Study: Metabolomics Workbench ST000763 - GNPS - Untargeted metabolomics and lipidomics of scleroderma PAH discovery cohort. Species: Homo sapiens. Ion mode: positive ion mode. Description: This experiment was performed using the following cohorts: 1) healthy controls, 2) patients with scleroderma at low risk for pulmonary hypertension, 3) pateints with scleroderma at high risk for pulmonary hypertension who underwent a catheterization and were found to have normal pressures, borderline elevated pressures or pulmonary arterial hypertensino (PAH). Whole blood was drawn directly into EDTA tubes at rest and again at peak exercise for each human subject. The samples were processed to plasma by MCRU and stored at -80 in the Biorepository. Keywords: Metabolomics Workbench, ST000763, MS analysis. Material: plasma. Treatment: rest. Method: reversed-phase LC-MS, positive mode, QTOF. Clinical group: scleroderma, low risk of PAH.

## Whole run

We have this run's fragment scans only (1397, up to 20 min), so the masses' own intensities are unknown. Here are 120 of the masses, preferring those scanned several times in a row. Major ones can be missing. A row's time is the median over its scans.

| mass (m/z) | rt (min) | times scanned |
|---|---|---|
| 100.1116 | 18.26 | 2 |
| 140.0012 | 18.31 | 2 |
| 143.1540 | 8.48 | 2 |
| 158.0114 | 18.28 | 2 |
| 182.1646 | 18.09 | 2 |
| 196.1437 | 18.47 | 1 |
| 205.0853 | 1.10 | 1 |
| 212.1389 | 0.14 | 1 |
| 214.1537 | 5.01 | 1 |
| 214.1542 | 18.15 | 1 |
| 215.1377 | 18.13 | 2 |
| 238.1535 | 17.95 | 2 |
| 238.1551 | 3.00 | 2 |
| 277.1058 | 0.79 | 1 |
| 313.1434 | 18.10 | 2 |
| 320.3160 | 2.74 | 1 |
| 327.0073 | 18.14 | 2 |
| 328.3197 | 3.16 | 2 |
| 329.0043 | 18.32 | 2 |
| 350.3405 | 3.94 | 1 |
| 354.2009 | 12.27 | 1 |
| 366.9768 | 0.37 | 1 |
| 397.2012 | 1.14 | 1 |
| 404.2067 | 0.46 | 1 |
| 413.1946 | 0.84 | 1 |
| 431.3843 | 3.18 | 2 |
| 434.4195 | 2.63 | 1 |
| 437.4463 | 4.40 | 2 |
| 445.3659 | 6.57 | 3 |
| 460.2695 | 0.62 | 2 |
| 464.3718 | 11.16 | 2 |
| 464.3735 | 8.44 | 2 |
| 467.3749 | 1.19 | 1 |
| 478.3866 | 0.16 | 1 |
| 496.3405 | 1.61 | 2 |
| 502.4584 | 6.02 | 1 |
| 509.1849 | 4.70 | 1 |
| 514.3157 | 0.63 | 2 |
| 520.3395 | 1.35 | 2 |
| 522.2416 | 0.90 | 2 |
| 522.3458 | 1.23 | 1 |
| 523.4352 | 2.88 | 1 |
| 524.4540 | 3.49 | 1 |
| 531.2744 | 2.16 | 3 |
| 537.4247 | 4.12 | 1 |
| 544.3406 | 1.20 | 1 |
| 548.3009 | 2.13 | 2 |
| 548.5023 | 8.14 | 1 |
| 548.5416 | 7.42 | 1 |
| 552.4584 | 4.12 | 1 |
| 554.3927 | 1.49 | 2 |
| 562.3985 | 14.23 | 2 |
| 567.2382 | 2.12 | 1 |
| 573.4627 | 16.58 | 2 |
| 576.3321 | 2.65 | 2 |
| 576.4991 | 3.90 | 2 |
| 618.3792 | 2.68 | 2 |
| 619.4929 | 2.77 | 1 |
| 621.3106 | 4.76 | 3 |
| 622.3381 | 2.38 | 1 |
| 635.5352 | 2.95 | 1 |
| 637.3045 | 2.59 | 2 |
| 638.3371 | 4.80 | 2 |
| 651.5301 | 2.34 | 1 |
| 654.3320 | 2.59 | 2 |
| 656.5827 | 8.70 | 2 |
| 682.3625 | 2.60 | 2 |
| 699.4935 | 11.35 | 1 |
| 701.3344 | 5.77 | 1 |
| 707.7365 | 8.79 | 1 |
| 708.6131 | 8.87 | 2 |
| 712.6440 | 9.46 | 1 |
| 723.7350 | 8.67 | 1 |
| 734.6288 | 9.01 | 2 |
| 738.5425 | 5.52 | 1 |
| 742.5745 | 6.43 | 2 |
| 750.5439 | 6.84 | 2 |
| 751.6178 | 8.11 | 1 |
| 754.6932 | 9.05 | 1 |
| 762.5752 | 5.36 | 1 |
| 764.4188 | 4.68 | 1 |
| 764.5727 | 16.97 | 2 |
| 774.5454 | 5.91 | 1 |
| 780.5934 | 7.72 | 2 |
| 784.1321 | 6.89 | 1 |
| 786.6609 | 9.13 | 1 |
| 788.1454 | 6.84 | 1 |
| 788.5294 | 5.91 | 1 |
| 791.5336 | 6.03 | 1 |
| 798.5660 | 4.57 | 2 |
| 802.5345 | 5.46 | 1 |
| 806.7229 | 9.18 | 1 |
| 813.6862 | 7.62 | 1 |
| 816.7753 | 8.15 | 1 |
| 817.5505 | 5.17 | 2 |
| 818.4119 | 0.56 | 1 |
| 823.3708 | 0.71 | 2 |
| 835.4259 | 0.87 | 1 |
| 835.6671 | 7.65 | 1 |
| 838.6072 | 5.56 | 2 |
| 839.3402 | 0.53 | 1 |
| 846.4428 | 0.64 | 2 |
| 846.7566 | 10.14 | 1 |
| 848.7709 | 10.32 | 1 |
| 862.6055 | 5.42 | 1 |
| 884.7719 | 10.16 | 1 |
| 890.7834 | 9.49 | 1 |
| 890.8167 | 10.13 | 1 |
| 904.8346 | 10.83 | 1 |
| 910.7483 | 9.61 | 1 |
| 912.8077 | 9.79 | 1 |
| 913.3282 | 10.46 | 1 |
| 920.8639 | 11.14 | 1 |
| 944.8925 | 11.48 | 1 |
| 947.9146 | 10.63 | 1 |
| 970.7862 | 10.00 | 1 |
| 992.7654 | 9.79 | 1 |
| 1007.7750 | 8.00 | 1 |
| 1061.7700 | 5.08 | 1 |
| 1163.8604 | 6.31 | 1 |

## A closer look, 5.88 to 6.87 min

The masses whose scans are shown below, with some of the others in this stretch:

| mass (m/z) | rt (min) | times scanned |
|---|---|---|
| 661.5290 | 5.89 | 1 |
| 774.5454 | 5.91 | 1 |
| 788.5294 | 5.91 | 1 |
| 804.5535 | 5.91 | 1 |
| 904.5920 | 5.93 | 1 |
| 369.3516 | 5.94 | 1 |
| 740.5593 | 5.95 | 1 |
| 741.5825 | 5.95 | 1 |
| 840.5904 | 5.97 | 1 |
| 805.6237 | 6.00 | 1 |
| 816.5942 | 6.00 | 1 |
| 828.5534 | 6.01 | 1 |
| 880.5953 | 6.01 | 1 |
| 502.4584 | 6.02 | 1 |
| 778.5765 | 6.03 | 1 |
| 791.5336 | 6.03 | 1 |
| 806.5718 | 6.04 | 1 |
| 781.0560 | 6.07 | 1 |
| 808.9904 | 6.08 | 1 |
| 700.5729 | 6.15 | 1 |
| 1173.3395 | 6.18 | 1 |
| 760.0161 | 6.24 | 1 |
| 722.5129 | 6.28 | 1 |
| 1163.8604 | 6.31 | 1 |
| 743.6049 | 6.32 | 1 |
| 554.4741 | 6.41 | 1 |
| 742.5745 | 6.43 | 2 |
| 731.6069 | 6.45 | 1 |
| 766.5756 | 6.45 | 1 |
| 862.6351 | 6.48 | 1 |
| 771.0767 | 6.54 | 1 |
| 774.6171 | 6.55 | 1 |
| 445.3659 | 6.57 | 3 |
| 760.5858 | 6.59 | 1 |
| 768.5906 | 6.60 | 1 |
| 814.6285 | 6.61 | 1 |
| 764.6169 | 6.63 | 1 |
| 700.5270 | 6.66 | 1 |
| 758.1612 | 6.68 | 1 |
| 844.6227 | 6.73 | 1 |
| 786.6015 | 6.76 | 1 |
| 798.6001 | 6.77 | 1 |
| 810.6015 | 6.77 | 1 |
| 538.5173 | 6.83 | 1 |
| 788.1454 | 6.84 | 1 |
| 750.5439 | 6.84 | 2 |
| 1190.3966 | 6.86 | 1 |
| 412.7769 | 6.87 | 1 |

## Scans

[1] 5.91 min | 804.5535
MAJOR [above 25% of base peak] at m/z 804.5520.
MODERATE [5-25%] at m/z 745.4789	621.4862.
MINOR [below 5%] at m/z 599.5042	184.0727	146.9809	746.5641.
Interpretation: C44H80NNaO8P+; most likely C44H80NO8P as [M+Na]+. No structure assigned. Likely class: Glycerophospholipids.
Peak assignments:
  146.9809 C2H5NaO4P+
  745.4789 C41H71NaO8P+ (loss of C3H9N)
  804.5520 precursor

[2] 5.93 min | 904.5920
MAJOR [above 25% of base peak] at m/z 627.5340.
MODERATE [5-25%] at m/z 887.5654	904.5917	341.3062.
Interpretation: C47H87NO13P+; most likely C47H83O13P as [M+NH4]+. No structure assigned. Likely class: Glycerophospholipids.
Peak assignments:
  341.3062 C21H41O3+
  627.5340 C41H71O4+
  887.5654 C47H84O13P+ (loss of NH3)
  904.5917 precursor

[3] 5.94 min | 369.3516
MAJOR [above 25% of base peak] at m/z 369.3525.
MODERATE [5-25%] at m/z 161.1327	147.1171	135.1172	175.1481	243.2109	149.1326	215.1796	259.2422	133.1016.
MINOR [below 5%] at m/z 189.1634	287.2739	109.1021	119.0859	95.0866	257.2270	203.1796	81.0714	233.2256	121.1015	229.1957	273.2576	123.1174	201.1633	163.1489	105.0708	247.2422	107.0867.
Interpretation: Composition C27H45+; not identified further. Likely class: Steroids and steroid derivatives.
Peak assignments:
  95.0866 C7H11+
  105.0708 C8H9+
  109.1021 C8H13+
  119.0859 C9H11+
  121.1015 C9H13+
  123.1174 C9H15+
  133.1016 C10H13+
  135.1172 C10H15+
  147.1171 C11H15+
  149.1326 C11H17+
  161.1327 C12H17+
  163.1489 C12H19+
  175.1481 C13H19+ (loss of C14H26)
  189.1634 C14H21+ (loss of C13H24)
  201.1633 C15H21+ (loss of C12H24)
  203.1796 C15H23+ (loss of C12H22)
  215.1796 C16H23+ (loss of C11H22)
  229.1957 C17H25+ (loss of C10H20)
  233.2256 C17H29+ (loss of C10H16)
  243.2109 C18H27+ (loss of C9H18)
  247.2422 C18H31+ (loss of C9H14)
  257.2270 C19H29+ (loss of C8H16)
  259.2422 C19H31+ (loss of C8H14)
  273.2576 C20H33+ (loss of C7H12)
  287.2739 C21H35+ (loss of C6H10)
  369.3525 precursor

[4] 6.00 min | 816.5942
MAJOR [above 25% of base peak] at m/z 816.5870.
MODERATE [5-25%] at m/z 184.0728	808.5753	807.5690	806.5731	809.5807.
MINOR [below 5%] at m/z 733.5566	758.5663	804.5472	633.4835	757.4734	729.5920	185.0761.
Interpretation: ether phosphatidylcholine; PC O-40:8; C48H82NO7P; [M+H]+.
Peak assignments:
  184.0728 C5H15NO4P+
  633.4835 C35H70O7P+ (loss of C13H13N)
  729.5920 C46H82O4P+ (loss of C2HNO3)
  816.5870 precursor

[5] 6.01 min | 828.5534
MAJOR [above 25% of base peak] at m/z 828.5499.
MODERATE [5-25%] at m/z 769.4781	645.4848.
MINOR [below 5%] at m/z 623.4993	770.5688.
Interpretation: C46H80NNaO8P+; most likely C46H80NO8P as [M+Na]+. No structure assigned. Likely class: Glycerophospholipids.
Peak assignments:
  769.4781 C43H71NaO8P+ (loss of C3H9N)
  828.5499 precursor

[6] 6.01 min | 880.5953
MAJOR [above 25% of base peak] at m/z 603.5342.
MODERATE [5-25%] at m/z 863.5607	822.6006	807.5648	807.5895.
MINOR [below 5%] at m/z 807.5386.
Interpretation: Level 3: PI 36:2 | C45H83O13P | [M+NH4]+.
Peak assignments:
  603.5342 C39H71O4+
  807.5386 C42H80O12P+ (loss of C3H7NO)
  863.5607 C45H84O13P+ (loss of NH3)

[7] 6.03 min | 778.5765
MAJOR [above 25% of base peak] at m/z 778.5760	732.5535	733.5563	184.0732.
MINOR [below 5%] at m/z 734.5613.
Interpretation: The ion is best explained as C45H81NO7P+.
Peak assignments:
  184.0732 C5H15NO4P+
  733.5563 C44H78O6P+ (loss of CH3NO)
  778.5760 precursor

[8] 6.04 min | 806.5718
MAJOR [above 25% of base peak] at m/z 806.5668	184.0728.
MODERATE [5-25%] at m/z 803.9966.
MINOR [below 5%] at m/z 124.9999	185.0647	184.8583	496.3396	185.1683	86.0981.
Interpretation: Comes out with scan 5, and the two masses fit one molecule, C46H80NO8P, as [M+Na]+ there and [M+H]+ here. [M+H]+ of PC 38:6, C46H80NO8P (rule-based lipid annotation). Sum composition; the individual chains are not resolved.
Peak assignments:
  124.9999 C2H6O4P+
  184.0728 C5H15NO4P+
  496.3396 C24H51NO7P+
  806.5668 precursor

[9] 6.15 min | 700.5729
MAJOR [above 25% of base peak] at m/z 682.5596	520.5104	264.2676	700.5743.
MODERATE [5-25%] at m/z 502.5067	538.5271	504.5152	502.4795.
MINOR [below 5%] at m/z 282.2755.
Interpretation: hexosylceramide; HexCer 18:1;O2/16:0; C40H77NO8; [M+H]+.
Peak assignments:
  264.2676 C18H34N+
  504.5152 C34H66NO+ (loss of C6H12O7)
  520.5104 C34H66NO2+ (loss of C6H12O6)
  682.5596 C40H76NO7+ (loss of H2O)
  700.5743 precursor

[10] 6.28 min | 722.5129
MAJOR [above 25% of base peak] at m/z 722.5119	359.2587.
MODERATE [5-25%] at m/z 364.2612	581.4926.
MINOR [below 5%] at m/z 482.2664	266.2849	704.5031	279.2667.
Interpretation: C41H73NO7P+; most likely C41H72NO7P as [M+H]+. No structure assigned. Likely class: Glycerophospholipids.
Peak assignments:
  266.2849 C18H36N+
  359.2587 C23H35O3+
  364.2612 C18H39NO4P+
  482.2664 C25H41NO6P+
  581.4926 C39H65O3+ (loss of C2H8NO4P)
  704.5031 C41H71NO6P+ (loss of H2O)
  722.5119 precursor

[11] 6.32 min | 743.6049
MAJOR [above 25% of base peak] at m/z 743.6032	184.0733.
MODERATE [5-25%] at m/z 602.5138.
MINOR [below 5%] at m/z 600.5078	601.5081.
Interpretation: [M+H]+ of SM 37:2;O2, C42H83N2O6P (rule-based lipid annotation).
Peak assignments:
  184.0733 C5H15NO4P+
  743.6032 precursor

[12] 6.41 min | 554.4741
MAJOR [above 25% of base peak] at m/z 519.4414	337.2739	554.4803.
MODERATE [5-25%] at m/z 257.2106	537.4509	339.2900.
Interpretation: C33H64NO5+; most likely C33H60O5 as [M+NH4]+. No structure assigned. Likely class: Glycerolipids.
Peak assignments:
  257.2106 C15H29O3+
  337.2739 C21H37O3+
  339.2900 C21H39O3+
  519.4414 C33H59O4+ (loss of H2O + NH3)
  537.4509 C33H61O5+ (loss of NH3)
  554.4803 precursor

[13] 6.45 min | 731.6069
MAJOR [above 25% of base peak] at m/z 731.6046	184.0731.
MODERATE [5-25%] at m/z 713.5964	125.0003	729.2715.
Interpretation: Fragments are those of a sphingomyelin. Mass fits SM 36:1;O2, C41H83N2O6P, as [M+H]+. Sum composition; the individual chains are not resolved.
Peak assignments:
  125.0003 C2H6O4P+
  184.0731 C5H15NO4P+
  713.5964 C41H82N2O5P+ (loss of H2O)
  731.6046 precursor

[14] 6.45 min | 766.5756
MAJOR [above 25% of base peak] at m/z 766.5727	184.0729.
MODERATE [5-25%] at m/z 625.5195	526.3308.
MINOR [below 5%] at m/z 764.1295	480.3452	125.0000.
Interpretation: [M+H]+ of PC O-36:5, C44H80NO7P (rule-based lipid annotation).
Peak assignments:
  125.0000 C2H6O4P+
  184.0729 C5H15NO4P+
  480.3452 C24H51NO6P+
  526.3308 C28H49NO6P+
  766.5727 precursor

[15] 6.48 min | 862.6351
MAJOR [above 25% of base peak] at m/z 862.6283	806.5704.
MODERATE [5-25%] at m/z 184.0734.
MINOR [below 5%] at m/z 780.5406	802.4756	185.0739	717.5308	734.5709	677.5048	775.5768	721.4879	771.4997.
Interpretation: PC 42:6, C50H88NO8P, [M+H]+; phosphatidylcholine by its class-specific fragments. Sum composition; the individual chains are not resolved.
Peak assignments:
  184.0734 C5H15NO4P+
  806.5704 C46H81NO8P+ (loss of C4H8)
  862.6283 precursor

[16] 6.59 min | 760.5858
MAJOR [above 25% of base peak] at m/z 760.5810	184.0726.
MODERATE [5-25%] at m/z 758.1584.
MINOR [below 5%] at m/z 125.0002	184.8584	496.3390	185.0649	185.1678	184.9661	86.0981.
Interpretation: phosphatidylcholine; PC 34:1; C42H82NO8P; [M+H]+.
Peak assignments:
  125.0002 C2H6O4P+
  184.0726 C5H15NO4P+
  496.3390 C24H51NO7P+
  760.5810 precursor

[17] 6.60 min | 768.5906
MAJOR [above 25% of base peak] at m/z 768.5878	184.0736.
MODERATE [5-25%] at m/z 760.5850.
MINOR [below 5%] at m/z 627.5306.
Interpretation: ether phosphatidylcholine; PC O-36:4; C44H82NO7P; [M+H]+. Only the total of carbons and double bonds is known.
Peak assignments:
  184.0736 C5H15NO4P+
  768.5878 precursor

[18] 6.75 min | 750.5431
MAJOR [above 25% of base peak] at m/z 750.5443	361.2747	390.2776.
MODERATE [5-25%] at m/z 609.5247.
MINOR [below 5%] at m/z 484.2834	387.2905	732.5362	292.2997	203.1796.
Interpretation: C43H77NO7P+; most likely C43H76NO7P as [M+H]+. No structure assigned. Likely class: Glycerophospholipids.
Peak assignments:
  203.1796 C15H23+
  292.2997 C20H38N+
  361.2747 C23H37O3+
  387.2905 C25H39O3+
  484.2834 C25H43NO6P+
  609.5247 C41H69O3+ (loss of C2H8NO4P)
  732.5362 C43H75NO6P+ (loss of H2O)
  750.5443 precursor

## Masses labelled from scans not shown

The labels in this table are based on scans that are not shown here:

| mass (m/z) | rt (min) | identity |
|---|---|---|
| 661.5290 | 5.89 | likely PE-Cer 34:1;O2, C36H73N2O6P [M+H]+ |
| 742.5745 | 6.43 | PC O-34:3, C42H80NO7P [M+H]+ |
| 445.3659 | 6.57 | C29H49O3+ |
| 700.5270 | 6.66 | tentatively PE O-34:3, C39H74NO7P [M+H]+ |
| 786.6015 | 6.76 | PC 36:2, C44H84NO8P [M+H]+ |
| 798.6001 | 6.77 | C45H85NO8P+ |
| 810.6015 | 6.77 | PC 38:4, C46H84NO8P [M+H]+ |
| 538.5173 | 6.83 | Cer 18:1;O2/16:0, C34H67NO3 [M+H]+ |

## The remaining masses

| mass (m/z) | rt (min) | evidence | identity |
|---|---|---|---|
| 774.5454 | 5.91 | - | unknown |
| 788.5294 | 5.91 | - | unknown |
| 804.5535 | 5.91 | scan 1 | probably C44H80NO8P [M+Na]+ |
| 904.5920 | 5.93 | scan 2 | probably C47H83O13P [M+NH4]+ |
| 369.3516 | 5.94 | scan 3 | C27H45+ |
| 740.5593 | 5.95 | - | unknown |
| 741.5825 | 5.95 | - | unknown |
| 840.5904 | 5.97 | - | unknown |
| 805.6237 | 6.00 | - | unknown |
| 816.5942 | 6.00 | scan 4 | PC O-40:8, C48H82NO7P [M+H]+ |
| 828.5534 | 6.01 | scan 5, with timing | probably [M+Na]+ of the molecule that gives 806.5718 (PC 38:6) |
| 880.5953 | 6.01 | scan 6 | PI 36:2, C45H83O13P [M+NH4]+ |
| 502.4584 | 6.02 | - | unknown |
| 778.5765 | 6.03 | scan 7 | C45H81NO7P+ |
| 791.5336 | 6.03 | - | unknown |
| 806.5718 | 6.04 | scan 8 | PC 38:6, C46H80NO8P [M+H]+ |
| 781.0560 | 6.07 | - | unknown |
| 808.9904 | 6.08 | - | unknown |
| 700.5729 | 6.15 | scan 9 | HexCer 18:1;O2/16:0, C40H77NO8 [M+H]+ |
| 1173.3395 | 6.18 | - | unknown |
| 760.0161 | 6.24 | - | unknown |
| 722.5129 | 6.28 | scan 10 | probably C41H72NO7P [M+H]+ |
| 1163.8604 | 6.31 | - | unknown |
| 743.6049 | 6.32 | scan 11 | SM 37:2;O2, C42H83N2O6P [M+H]+ |
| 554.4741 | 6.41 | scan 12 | probably C33H60O5 [M+NH4]+ |
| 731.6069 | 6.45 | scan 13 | SM 36:1;O2, C41H83N2O6P [M+H]+ |
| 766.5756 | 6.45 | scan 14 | PC O-36:5, C44H80NO7P [M+H]+ |
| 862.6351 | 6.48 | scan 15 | PC 42:6, C50H88NO8P [M+H]+ |
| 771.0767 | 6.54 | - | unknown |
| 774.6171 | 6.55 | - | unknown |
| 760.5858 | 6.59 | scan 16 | PC 34:1, C42H82NO8P [M+H]+ |
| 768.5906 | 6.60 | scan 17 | PC O-36:4, C44H82NO7P [M+H]+ |
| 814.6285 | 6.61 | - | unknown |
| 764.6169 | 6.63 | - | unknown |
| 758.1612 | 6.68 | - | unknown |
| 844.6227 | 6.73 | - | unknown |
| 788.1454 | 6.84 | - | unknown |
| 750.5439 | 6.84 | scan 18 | probably C43H76NO7P [M+H]+ |
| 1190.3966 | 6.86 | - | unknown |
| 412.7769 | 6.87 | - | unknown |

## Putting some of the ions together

- At 6.04 min, 2 masses probably come from one molecule, PC 38:6 (C46H80NO8P): 806.5718 [M+H]+ and 828.5534 [M+Na]+.